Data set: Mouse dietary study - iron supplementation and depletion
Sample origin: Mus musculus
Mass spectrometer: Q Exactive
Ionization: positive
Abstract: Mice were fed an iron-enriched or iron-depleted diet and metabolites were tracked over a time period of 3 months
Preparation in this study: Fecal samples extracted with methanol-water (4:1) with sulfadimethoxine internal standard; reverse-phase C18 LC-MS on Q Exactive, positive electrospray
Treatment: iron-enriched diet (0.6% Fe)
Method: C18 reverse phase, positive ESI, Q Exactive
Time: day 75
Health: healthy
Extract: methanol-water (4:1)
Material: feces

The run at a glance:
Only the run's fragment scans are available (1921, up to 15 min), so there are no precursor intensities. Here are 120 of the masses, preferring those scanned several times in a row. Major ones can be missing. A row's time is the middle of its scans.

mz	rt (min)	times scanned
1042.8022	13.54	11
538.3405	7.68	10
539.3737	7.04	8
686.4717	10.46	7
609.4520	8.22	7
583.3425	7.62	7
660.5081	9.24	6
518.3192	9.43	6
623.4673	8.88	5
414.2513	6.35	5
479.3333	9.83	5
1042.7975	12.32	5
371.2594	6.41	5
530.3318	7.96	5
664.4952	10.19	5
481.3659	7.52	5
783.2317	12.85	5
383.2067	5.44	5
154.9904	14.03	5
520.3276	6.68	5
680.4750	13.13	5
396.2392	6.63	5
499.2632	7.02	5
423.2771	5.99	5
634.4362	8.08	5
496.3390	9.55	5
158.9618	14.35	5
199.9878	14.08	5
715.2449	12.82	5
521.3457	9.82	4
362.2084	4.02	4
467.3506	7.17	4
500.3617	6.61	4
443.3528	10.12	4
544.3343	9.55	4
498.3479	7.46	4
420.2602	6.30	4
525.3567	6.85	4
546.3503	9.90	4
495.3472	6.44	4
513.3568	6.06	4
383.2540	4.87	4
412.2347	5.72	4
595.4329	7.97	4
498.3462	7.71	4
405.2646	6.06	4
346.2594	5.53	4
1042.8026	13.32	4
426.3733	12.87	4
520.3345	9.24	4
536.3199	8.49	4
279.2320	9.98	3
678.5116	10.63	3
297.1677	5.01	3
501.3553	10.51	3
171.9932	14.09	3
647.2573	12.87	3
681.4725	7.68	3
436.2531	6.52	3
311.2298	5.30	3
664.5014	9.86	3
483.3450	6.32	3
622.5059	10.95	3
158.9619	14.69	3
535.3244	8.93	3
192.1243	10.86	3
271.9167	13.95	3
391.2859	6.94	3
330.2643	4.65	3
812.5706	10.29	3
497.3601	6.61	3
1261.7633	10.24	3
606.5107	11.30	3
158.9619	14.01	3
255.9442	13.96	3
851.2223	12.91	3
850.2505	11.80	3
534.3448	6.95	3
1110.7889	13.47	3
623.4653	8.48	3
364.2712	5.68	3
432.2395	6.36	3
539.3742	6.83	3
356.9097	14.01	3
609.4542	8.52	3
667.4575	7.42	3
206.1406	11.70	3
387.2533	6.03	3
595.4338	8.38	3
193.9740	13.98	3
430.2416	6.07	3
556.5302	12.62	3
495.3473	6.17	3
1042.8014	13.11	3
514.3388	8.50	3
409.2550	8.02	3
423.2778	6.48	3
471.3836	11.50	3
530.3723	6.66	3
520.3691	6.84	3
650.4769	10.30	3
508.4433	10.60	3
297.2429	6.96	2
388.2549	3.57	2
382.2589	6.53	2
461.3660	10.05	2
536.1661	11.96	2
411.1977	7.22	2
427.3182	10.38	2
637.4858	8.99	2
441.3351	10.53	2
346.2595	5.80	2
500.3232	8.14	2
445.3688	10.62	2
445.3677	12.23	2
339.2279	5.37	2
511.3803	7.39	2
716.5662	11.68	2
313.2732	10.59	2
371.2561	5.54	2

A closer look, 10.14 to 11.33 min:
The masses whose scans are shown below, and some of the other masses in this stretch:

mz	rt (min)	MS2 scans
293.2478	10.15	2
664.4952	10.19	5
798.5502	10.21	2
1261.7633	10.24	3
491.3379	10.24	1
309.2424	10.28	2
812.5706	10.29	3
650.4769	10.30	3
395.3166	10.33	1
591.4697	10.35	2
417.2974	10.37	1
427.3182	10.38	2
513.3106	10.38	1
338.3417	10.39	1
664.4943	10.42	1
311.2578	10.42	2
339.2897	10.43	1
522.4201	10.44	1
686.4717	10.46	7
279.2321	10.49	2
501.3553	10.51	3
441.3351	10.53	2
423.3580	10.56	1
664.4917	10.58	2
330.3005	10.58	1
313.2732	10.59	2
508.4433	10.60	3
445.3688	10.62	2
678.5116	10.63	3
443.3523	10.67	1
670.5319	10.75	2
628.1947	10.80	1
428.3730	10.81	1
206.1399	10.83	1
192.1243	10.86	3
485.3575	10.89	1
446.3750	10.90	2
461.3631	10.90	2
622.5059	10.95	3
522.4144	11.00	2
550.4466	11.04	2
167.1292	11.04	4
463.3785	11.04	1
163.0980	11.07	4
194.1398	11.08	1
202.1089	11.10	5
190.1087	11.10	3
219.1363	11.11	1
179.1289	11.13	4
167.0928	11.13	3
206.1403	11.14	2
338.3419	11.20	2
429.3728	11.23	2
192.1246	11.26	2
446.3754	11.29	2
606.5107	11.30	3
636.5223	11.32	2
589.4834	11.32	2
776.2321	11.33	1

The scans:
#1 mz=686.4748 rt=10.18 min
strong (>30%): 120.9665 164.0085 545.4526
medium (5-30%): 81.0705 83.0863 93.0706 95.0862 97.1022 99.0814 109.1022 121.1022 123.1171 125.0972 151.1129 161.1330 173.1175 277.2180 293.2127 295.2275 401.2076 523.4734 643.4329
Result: [M+Na]+ of PE 30:0, C35H70NO8P. Another ion of the same compound would help confirm this.
Fragment ions:
- 81.0705 C6H9+
- 83.0863 C6H11+
- 93.0706 C7H9+
- 95.0862 C7H11+
- 97.1022 C7H13+
- 99.0814 C6H11O+
- 109.1022 C8H13+
- 121.1022 C9H13+
- 123.1171 C9H15+
- 125.0972 C8H13O+
- 151.1129 C10H15O+
- 161.1330 C12H17+
- 164.0085 C2H8NNaO4P+
- 173.1175 C9H17O3+
- 277.2180 C18H29O2+
- 293.2127 C18H29O3+
- 295.2275 C18H31O3+
- 401.2076 C18H35NaO6P+
- 643.4329 C33H65NaO8P+ (loss of C2H5N)

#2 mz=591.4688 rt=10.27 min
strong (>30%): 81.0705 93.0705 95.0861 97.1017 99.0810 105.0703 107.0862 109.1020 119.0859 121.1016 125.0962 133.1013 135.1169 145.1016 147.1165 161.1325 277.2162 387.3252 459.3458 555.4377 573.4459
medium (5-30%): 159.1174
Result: Fragments with one fitting formula: 161.1325 C12H17+, 159.1174 C12H15+, 145.1016 C11H13+, 135.1169 C10H15+, 133.1013 C10H13+, 121.1016 C9H13+, 119.0859 C9H11+, 109.1020 C8H13+, 107.0862 C8H11+, 105.0703 C8H9+, 99.0810 C6H11O+, 97.1017 C7H13+, 95.0861 C7H11+, 93.0705 C7H9+, 81.0705 C6H9+. No formula scored well. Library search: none.

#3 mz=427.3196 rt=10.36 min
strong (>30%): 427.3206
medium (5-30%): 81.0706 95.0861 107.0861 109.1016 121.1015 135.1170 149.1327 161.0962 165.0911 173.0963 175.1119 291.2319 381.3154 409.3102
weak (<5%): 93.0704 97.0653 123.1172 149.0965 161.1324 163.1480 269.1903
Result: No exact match. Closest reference: Cholest-4,6-Dien-3-One, CC(C)CCCC(C)C1CCC2C3C=CC4=CC(=O)CCC4(C)C3CCC12C ([M+H]+ 383.3308), shifted by +43.9898 (+CO2). 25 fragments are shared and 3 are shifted. Likely C28H42O3, observed as [M+H]+. Treat the relationship as a lead only.
Fragment ions:
- 81.0706 C6H9+
- 93.0704 C7H9+
- 95.0861 C7H11+
- 97.0653 C6H9O+
- 107.0861 C8H11+
- 109.1016 C8H13+
- 121.1015 C9H13+
- 123.1172 C9H15+
- 135.1170 C10H15+
- 149.0965 C10H13O+
- 149.1327 C11H17+
- 161.0962 C11H13O+
- 163.1480 C12H19+
- 165.0911 C10H13O2+
- 175.1119 C12H15O+
- 291.2319 C19H31O2+
- 409.3102 C28H41O2+ (loss of H2O)
- 427.3206 precursor

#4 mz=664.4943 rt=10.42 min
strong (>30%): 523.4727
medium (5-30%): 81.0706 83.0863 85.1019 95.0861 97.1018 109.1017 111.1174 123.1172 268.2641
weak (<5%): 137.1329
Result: PE 30:0, C35H70NO8P, [M+H]+; phosphatidylethanolamine by its class-specific fragments. Only the total of carbons and double bonds is known.
Fragment ions:
- 81.0706 C6H9+
- 83.0863 C6H11+
- 85.1019 C6H13+
- 95.0861 C7H11+
- 97.1018 C7H13+
- 109.1017 C8H13+
- 111.1174 C8H15+
- 123.1172 C9H15+
- 137.1329 C10H17+
- 268.2641 C17H34NO+
- 523.4727 C33H63O4+

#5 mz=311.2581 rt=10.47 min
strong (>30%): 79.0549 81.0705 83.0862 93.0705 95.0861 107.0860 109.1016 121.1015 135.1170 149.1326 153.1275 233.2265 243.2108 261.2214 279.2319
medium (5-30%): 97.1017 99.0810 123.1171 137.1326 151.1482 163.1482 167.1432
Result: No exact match. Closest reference: FA 16:1 methyl ester ([M+H]+ 269.2475), shifted by +42.0106 (+C2H2O). (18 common, 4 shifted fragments) That gives C19H34O3 ([M+H]+). Treat the relationship as a lead only.
Fragment ions:
- 81.0705 C6H9+
- 83.0862 C6H11+
- 93.0705 C7H9+
- 95.0861 C7H11+
- 97.1017 C7H13+
- 99.0810 C6H11O+
- 107.0860 C8H11+
- 109.1016 C8H13+
- 121.1015 C9H13+
- 123.1171 C9H15+
- 135.1170 C10H15+
- 137.1326 C10H17+
- 149.1326 C11H17+
- 153.1275 C10H17O+
- 163.1482 C12H19+
- 167.1432 C11H19O+
- 261.2214 C18H29O+
- 279.2319 C18H31O2+ (loss of CH4O)

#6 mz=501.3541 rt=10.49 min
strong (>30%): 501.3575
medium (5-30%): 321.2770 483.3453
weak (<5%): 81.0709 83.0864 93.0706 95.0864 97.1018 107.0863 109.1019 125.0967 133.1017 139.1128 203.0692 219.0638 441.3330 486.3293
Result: Ion C29H50NaO5+, likely [M+Na]+ of C29H50O5; structure open.
Fragment ions:
- 81.0709 C6H9+
- 83.0864 C6H11+
- 93.0706 C7H9+
- 95.0864 C7H11+
- 97.1018 C7H13+
- 107.0863 C8H11+
- 109.1019 C8H13+
- 125.0967 C8H13O+
- 133.1017 C10H13+
- 139.1128 C9H15O+
- 203.0692 C10H12NaO3+
- 219.0638 C10H12NaO4+
- 321.2770 C19H38NaO2+
- 483.3453 C29H48NaO4+ (loss of H2O)
- 501.3575 precursor

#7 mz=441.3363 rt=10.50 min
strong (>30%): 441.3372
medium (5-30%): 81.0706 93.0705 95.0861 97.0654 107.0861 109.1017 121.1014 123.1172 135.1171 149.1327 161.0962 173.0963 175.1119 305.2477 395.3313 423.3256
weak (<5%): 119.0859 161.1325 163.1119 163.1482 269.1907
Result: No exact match. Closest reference: Cholest-4,6-Dien-3-One, CC(C)CCCC(C)C1CCC2C3C=CC4=CC(=O)CCC4(C)C3CCC12C ([M+H]+ 383.3308), shifted by +58.0055 (+C2H2O2). (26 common, 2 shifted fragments) Ion C29H45O3+, neutral C29H44O3. Treat the relationship as a lead only.
Fragment ions:
- 81.0706 C6H9+
- 93.0705 C7H9+
- 95.0861 C7H11+
- 97.0654 C6H9O+
- 107.0861 C8H11+
- 109.1017 C8H13+
- 119.0859 C9H11+
- 121.1014 C9H13+
- 123.1172 C9H15+
- 135.1171 C10H15+
- 149.1327 C11H17+
- 161.0962 C11H13O+
- 163.1119 C11H15O+
- 163.1482 C12H19+
- 175.1119 C12H15O+
- 305.2477 C20H33O2+
- 423.3256 C29H43O2+ (loss of H2O)
- 441.3372 precursor

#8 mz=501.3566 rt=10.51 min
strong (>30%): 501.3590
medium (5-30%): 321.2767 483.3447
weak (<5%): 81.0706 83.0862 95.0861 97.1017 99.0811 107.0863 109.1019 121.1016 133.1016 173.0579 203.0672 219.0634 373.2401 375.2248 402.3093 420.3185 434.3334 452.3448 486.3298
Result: Ion C29H50NaO5+, likely [M+Na]+ of C29H50O5; structure open. Class: Prenol lipids.
Fragment ions:
- 81.0706 C6H9+
- 83.0862 C6H11+
- 95.0861 C7H11+
- 97.1017 C7H13+
- 99.0811 C6H11O+
- 107.0863 C8H11+
- 109.1019 C8H13+
- 121.1016 C9H13+
- 133.1016 C10H13+
- 173.0579 C9H10NaO2+
- 219.0634 C10H12NaO4+
- 321.2767 C19H38NaO2+
- 483.3447 C29H48NaO4+ (loss of H2O)
- 501.3590 precursor
Possible structures for C29H50O5 [M+Na]+ (probability):
- 9% CC1=C(C)C2(OO)OC(C)(CCCC(C)CCCC(C)CCCC(C)C)CCC23OC3(C)C1=O
- 8% CC1=C2CCC(C)(CCCC(C)CCCC(C)CCCC(C)C)OC2(OO)C2(C)OC2(C)C1=O
- 5% CC1=C(CCC(C)(O)CCCC(C)CCCC(C)CCCC(C)C)C(=O)C(CO)=C(CO)C1=O
- 4% CC1=C(C)C(=O)C2(CCC(C)(CCCC(C)CCCC(C)CCCC(C)CO)O2)C(C)(O)C1=O (in silico)
- 74% other

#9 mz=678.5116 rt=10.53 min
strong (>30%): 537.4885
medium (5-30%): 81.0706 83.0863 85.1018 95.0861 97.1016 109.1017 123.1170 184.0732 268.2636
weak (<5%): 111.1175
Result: The ion is C36H73NO8P+. Class: Glycerophospholipids.
Fragment ions:
- 81.0706 C6H9+
- 83.0863 C6H11+
- 85.1018 C6H13+
- 95.0861 C7H11+
- 97.1016 C7H13+
- 109.1017 C8H13+
- 111.1175 C8H15+
- 123.1170 C9H15+
- 184.0732 C5H15NO4P+
- 268.2636 C17H34NO+
- 537.4885 C34H65O4+

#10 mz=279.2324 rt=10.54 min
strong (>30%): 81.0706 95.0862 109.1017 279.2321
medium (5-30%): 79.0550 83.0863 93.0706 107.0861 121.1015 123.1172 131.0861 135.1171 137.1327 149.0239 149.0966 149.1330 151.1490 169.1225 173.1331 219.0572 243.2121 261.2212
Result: [M+H]+ of FA 18:3, C18H30O2; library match, given at the level the spectrum supports.
Fragment ions:
- 79.0550 C6H7+
- 81.0706 C6H9+
- 83.0863 C6H11+
- 93.0706 C7H9+
- 95.0862 C7H11+
- 107.0861 C8H11+
- 109.1017 C8H13+
- 121.1015 C9H13+
- 123.1172 C9H15+
- 131.0861 C10H11+
- 135.1171 C10H15+
- 137.1327 C10H17+
- 149.0966 C10H13O+
- 149.1330 C11H17+
- 151.1490 C11H19+
- 243.2121 C18H27+ (loss of 2 H2O)
- 261.2212 C18H29O+ (loss of H2O)
- 279.2321 precursor

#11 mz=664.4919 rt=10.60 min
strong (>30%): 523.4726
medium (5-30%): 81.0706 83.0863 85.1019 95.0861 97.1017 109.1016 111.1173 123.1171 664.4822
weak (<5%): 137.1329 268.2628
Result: [M+H]+ of PE 30:0, C35H70NO8P (rule-based lipid annotation).
Fragment ions:
- 81.0706 C6H9+
- 83.0863 C6H11+
- 85.1019 C6H13+
- 95.0861 C7H11+
- 97.1017 C7H13+
- 109.1016 C8H13+
- 111.1173 C8H15+
- 123.1171 C9H15+
- 137.1329 C10H17+
- 523.4726 C33H63O4+

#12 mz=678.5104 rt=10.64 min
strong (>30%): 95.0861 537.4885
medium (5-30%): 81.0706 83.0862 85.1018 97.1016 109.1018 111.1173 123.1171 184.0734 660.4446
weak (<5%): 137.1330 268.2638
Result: The ion is C36H73NO8P+. Class: Glycerophospholipids.
Fragment ions:
- 81.0706 C6H9+
- 83.0862 C6H11+
- 85.1018 C6H13+
- 95.0861 C7H11+
- 97.1016 C7H13+
- 109.1018 C8H13+
- 111.1173 C8H15+
- 123.1171 C9H15+
- 137.1330 C10H17+
- 184.0734 C5H15NO4P+
- 268.2638 C17H34NO+
- 537.4885 C34H65O4+

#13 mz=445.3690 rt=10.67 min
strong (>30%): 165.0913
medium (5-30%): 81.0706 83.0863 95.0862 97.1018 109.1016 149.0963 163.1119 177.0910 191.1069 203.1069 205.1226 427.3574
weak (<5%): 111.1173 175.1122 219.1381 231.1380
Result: The ion is C29H49O3+.
Fragment ions:
- 81.0706 C6H9+
- 83.0863 C6H11+
- 95.0862 C7H11+
- 97.1018 C7H13+
- 109.1016 C8H13+
- 111.1173 C8H15+
- 149.0963 C10H13O+
- 163.1119 C11H15O+
- 165.0913 C10H13O2+
- 175.1122 C12H15O+
- 177.0910 C11H13O2+
- 191.1069 C12H15O2+
- 203.1069 C13H15O2+
- 205.1226 C13H17O2+
- 219.1381 C14H19O2+
- 231.1380 C15H19O2+
- 427.3574 C29H47O2+ (loss of H2O)

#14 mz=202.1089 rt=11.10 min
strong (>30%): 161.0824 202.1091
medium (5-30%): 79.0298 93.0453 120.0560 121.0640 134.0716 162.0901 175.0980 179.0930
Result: The ion is C10H12N5+.
Fragment ions:
- 79.0298 C4H3N2+
- 93.0453 C5H5N2+
- 120.0560 C6H6N3+ (loss of C4H6N2)
- 134.0716 C7H8N3+ (loss of C3H4N2)
- 161.0824 C8H9N4+ (loss of C2H3N)
- 175.0980 C9H11N4+ (loss of HCN)
- 202.1091 precursor

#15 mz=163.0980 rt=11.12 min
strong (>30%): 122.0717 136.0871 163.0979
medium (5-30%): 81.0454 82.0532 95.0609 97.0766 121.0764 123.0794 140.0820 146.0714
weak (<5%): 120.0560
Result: The ion is C8H11N4+.
Fragment ions:
- 81.0454 C4H5N2+ (loss of C4H6N2)
- 95.0609 C5H7N2+ (loss of C3H4N2)
- 97.0766 C5H9N2+ (loss of C3H2N2)
- 120.0560 C6H6N3+ (loss of C2H5N)
- 121.0764 C7H9N2+ (loss of CH2N2)
- 122.0717 C6H8N3+ (loss of C2H3N)
- 123.0794 C6H9N3+•
- 136.0871 C7H10N3+ (loss of HCN)
- 146.0714 C8H8N3+ (loss of NH3)
- 163.0979 precursor

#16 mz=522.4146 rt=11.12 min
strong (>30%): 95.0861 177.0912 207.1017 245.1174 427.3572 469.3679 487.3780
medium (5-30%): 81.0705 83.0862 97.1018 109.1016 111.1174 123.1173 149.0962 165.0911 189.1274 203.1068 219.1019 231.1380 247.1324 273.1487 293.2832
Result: Ion C31H56NO5+, likely [M+NH4]+ of C31H52O5; structure open. Class: Prenol lipids.
Fragment ions:
- 81.0705 C6H9+
- 83.0862 C6H11+
- 95.0861 C7H11+
- 97.1018 C7H13+
- 109.1016 C8H13+
- 111.1174 C8H15+
- 123.1173 C9H15+
- 149.0962 C10H13O+
- 165.0911 C10H13O2+
- 177.0912 C11H13O2+
- 189.1274 C13H17O+
- 203.1068 C13H15O2+
- 207.1017 C12H15O3+
- 219.1019 C13H15O3+
- 231.1380 C15H19O2+
- 245.1174 C15H17O3+
- 273.1487 C17H21O3+
- 427.3572 C29H47O2+
- 469.3679 C31H49O3+ (loss of 2 H2O + NH3)
- 487.3780 C31H51O4+ (loss of H2O + NH3)

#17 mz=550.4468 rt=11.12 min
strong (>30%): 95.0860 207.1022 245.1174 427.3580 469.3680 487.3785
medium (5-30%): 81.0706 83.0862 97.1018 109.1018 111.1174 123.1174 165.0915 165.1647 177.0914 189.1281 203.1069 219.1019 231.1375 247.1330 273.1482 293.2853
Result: Ion C33H60NO5+, likely [M+NH4]+ of C33H56O5; structure open.
Fragment ions:
- 81.0706 C6H9+
- 83.0862 C6H11+
- 95.0860 C7H11+
- 97.1018 C7H13+
- 109.1018 C8H13+
- 111.1174 C8H15+
- 123.1174 C9H15+
- 165.0915 C10H13O2+
- 165.1647 C12H21+
- 177.0914 C11H13O2+
- 189.1281 C13H17O+
- 203.1069 C13H15O2+
- 207.1022 C12H15O3+
- 219.1019 C13H15O3+
- 245.1174 C15H17O3+
- 247.1330 C15H19O3+
- 293.2853 C20H37O+
- 469.3680 C31H49O3+
- 487.3785 C31H51O4+

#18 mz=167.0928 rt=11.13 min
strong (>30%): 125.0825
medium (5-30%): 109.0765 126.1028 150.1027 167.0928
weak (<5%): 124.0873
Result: Ion C7H11N4O+, likely [M+H]+ of C7H10N4O; structure open. Class: Organonitrogen compounds.
Fragment ions:
- 109.0765 C6H9N2+ (loss of CH2N2O)
- 124.0873 C6H10N3+ (loss of HNCO)
- 125.0825 C5H9N4+ (loss of C2H2O)
- 167.0928 precursor
Possible structures for C7H10N4O [M+H]+ (probability):
- 6% CC(=O)Nc1nc(C)nc(C)n1 (in silico)
- 5% CC(=O)Nc1nnc(C)c(C)n1 (in silico)
- 4% N-[6-(methylamino)pyrimidin-4-yl]acetamide, CNc1cc(NC(C)=O)ncn1
- 85% other

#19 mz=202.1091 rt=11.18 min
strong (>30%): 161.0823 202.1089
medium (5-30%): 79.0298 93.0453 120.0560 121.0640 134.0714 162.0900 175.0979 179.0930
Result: The ion is C10H12N5+.
Fragment ions:
- 79.0298 C4H3N2+
- 93.0453 C5H5N2+
- 120.0560 C6H6N3+ (loss of C4H6N2)
- 134.0714 C7H8N3+ (loss of C3H4N2)
- 161.0823 C8H9N4+ (loss of C2H3N)
- 175.0979 C9H11N4+ (loss of HCN)
- 202.1089 precursor

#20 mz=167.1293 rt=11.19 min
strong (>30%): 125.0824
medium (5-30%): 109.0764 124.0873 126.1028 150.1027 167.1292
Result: Ion C8H15N4+, likely [M+H]+ of C8H14N4; structure open.
Fragment ions:
- 109.0764 C6H9N2+ (loss of C2H6N2)
- 124.0873 C6H10N3+ (loss of C2H5N)
- 125.0824 C5H9N4+ (loss of C3H6)
- 126.1028 C6H12N3+ (loss of C2H3N)
- 150.1027 C8H12N3+ (loss of NH3)
- 167.1292 precursor

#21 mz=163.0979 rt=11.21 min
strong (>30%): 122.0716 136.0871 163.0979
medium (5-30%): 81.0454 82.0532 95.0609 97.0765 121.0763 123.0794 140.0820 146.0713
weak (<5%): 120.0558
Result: The ion is C8H11N4+.
Fragment ions:
- 81.0454 C4H5N2+ (loss of C4H6N2)
- 95.0609 C5H7N2+ (loss of C3H4N2)
- 97.0765 C5H9N2+ (loss of C3H2N2)
- 120.0558 C6H6N3+ (loss of C2H5N)
- 121.0763 C7H9N2+ (loss of CH2N2)
- 122.0716 C6H8N3+ (loss of C2H3N)
- 123.0794 C6H9N3+•
- 136.0871 C7H10N3+ (loss of HCN)
- 146.0713 C8H8N3+ (loss of NH3)
- 163.0979 precursor

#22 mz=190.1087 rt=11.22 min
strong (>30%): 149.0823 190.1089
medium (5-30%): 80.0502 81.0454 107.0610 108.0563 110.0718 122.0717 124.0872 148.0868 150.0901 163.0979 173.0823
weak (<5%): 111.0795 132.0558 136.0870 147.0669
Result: The ion is C9H12N5+.
Fragment ions:
- 80.0502 C5H6N+
- 81.0454 C4H5N2+
- 107.0610 C6H7N2+ (loss of C3H5N3)
- 108.0563 C5H6N3+ (loss of C4H6N2)
- 110.0718 C5H8N3+ (loss of C4H4N2)
- 122.0717 C6H8N3+ (loss of C3H4N2)
- 124.0872 C6H10N3+ (loss of C3H2N2)
- 132.0558 C7H6N3+ (loss of C2H6N2)
- 136.0870 C7H10N3+ (loss of C2H2N2)
- 147.0669 C7H7N4+ (loss of C2H5N)
- 148.0868 C8H10N3+ (loss of CH2N2)
- 149.0823 C7H9N4+ (loss of C2H3N)
- 150.0901 C7H10N4+•
- 163.0979 C8H11N4+ (loss of HCN)
- 173.0823 C9H9N4+ (loss of NH3)
- 190.1089 precursor

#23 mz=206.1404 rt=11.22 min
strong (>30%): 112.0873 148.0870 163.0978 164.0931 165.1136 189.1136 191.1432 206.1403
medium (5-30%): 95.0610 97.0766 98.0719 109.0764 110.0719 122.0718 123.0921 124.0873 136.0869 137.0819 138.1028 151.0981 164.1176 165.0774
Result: The ion is C10H16N5+.
Fragment ions:
- 95.0610 C5H7N2+
- 97.0766 C5H9N2+
- 98.0719 C4H8N3+
- 109.0764 C6H9N2+ (loss of C4H7N3)
- 110.0719 C5H8N3+ (loss of C5H8N2)
- 112.0873 C5H10N3+ (loss of C5H6N2)
- 122.0718 C6H8N3+ (loss of C4H8N2)
- 123.0921 C7H11N2+ (loss of C3H5N3)
- 124.0873 C6H10N3+ (loss of C4H6N2)
- 136.0869 C7H10N3+ (loss of C3H6N2)
- 137.0819 C6H9N4+ (loss of C4H7N)
- 138.1028 C7H12N3+ (loss of C3H4N2)
- 148.0870 C8H10N3+ (loss of C2H6N2)
- 151.0981 C7H11N4+ (loss of C3H5N)
- 163.0978 C8H11N4+ (loss of C2H5N)
- 164.0931 C7H10N5+ (loss of C3H6)
- 165.1136 C8H13N4+ (loss of C2H3N)
- 189.1136 C10H13N4+ (loss of NH3)
- 206.1403 precursor

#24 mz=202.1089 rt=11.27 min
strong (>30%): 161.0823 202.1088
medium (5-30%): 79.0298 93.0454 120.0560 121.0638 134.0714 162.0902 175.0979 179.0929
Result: The ion is C10H12N5+.
Fragment ions:
- 79.0298 C4H3N2+
- 93.0454 C5H5N2+
- 120.0560 C6H6N3+ (loss of C4H6N2)
- 134.0714 C7H8N3+ (loss of C3H4N2)
- 161.0823 C8H9N4+ (loss of C2H3N)
- 162.0902 C8H10N4+•
- 175.0979 C9H11N4+ (loss of HCN)
- 202.1088 precursor

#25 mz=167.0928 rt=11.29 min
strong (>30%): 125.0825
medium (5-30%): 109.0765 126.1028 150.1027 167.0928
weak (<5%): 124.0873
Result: Ion C7H11N4O+, likely [M+H]+ of C7H10N4O; structure open. Class: Organonitrogen compounds.
Fragment ions:
- 109.0765 C6H9N2+ (loss of CH2N2O)
- 124.0873 C6H10N3+ (loss of HNCO)
- 125.0825 C5H9N4+ (loss of C2H2O)
- 167.0928 precursor
Possible structures for C7H10N4O [M+H]+ (probability):
- 9% CC(=O)Nc1nc(C)nc(C)n1 (in silico)
- 5% CC(=O)Nc1nnc(C)c(C)n1 (in silico)
- 4% N-(4-amino-2-methylpyrimidin-5-yl)acetamide, CC(=O)Nc1cnc(C)nc1N
- 82% other

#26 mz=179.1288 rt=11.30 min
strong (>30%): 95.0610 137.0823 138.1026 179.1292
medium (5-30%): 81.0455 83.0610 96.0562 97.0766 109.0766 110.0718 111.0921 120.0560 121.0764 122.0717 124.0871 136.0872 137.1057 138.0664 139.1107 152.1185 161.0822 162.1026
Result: The ion is C9H15N4+.
Fragment ions:
- 81.0455 C4H5N2+ (loss of C5H10N2)
- 83.0610 C4H7N2+ (loss of C5H8N2)
- 95.0610 C5H7N2+ (loss of C4H8N2)
- 96.0562 C4H6N3+ (loss of C5H9N)
- 97.0766 C5H9N2+ (loss of C4H6N2)
- 109.0766 C6H9N2+ (loss of C3H6N2)
- 110.0718 C5H8N3+ (loss of C4H7N)
- 111.0921 C6H11N2+ (loss of C3H4N2)
- 120.0560 C6H6N3+ (loss of C3H9N)
- 121.0764 C7H9N2+ (loss of C2H6N2)
- 122.0717 C6H8N3+ (loss of C3H7N)
- 124.0871 C6H10N3+ (loss of C3H5N)
- 136.0872 C7H10N3+ (loss of C2H5N)
- 137.0823 C6H9N4+ (loss of C3H6)
- 138.1026 C7H12N3+ (loss of C2H3N)
- 152.1185 C8H14N3+ (loss of HCN)
- 162.1026 C9H12N3+ (loss of NH3)
- 179.1292 precursor

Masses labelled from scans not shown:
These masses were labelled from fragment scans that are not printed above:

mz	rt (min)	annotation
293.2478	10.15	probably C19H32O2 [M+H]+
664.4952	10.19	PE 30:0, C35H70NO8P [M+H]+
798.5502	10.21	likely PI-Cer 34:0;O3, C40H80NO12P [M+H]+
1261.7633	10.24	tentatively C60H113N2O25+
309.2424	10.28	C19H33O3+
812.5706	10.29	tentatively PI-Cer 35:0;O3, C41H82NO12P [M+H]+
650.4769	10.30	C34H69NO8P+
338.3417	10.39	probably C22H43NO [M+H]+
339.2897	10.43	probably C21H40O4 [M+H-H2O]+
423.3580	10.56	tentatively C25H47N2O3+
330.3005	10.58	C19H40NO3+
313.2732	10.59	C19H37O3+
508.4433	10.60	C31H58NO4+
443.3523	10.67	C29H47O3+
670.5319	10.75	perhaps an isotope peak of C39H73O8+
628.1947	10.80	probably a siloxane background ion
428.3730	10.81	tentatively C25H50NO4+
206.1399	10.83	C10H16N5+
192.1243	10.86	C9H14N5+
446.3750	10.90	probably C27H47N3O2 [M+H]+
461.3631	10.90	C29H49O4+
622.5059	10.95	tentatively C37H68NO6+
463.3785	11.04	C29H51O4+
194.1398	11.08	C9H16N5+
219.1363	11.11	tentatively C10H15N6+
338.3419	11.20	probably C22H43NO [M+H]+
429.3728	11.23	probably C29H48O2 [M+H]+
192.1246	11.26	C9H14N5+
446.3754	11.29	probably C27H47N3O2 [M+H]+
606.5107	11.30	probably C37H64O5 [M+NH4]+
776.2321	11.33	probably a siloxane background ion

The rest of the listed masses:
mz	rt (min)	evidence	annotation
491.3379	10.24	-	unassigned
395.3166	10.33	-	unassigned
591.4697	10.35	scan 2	unassigned
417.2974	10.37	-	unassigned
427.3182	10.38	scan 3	probably C28H42O3 [M+H]+
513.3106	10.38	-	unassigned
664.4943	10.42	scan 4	PE 30:0, C35H70NO8P [M+H]+
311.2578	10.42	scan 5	probably C19H34O3 [M+H]+
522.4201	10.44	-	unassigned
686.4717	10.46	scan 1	likely PE 30:0, C35H70NO8P [M+Na]+
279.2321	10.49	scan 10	putatively FA 18:3, C18H30O2 [M+H]+
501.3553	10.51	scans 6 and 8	probably C29H50O5 [M+Na]+
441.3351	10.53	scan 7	probably C29H44O3 [M+H]+
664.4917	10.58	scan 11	PE 30:0, C35H70NO8P [M+H]+
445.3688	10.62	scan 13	C29H49O3+
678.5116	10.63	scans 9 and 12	C36H73NO8P+
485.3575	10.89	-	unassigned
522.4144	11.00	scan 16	probably C31H52O5 [M+NH4]+
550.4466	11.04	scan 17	probably C33H56O5 [M+NH4]+
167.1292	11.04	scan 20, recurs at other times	probably C8H14N4 [M+H]+ (perhaps background, or a peak's tail)
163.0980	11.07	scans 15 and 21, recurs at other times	C8H11N4+ (perhaps background, or a peak's tail)
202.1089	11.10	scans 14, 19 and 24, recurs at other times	C10H12N5+ (perhaps background, or a peak's tail)
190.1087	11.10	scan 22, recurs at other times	C9H12N5+ (perhaps background, or a peak's tail)
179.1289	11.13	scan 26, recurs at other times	C9H15N4+ (perhaps background, or a peak's tail)
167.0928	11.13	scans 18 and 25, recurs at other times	probably C7H10N4O [M+H]+ (perhaps background, or a peak's tail)
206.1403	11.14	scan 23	C10H16N5+
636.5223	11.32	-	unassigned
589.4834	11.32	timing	probably [M+H]+ of the molecule that gives 606.5107 (C37H64O5)

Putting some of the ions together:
- At 11.30 min, 2 masses probably come from one molecule, C37H64O5: 606.5107 [M+NH4]+ and 589.4834 [M+H]+.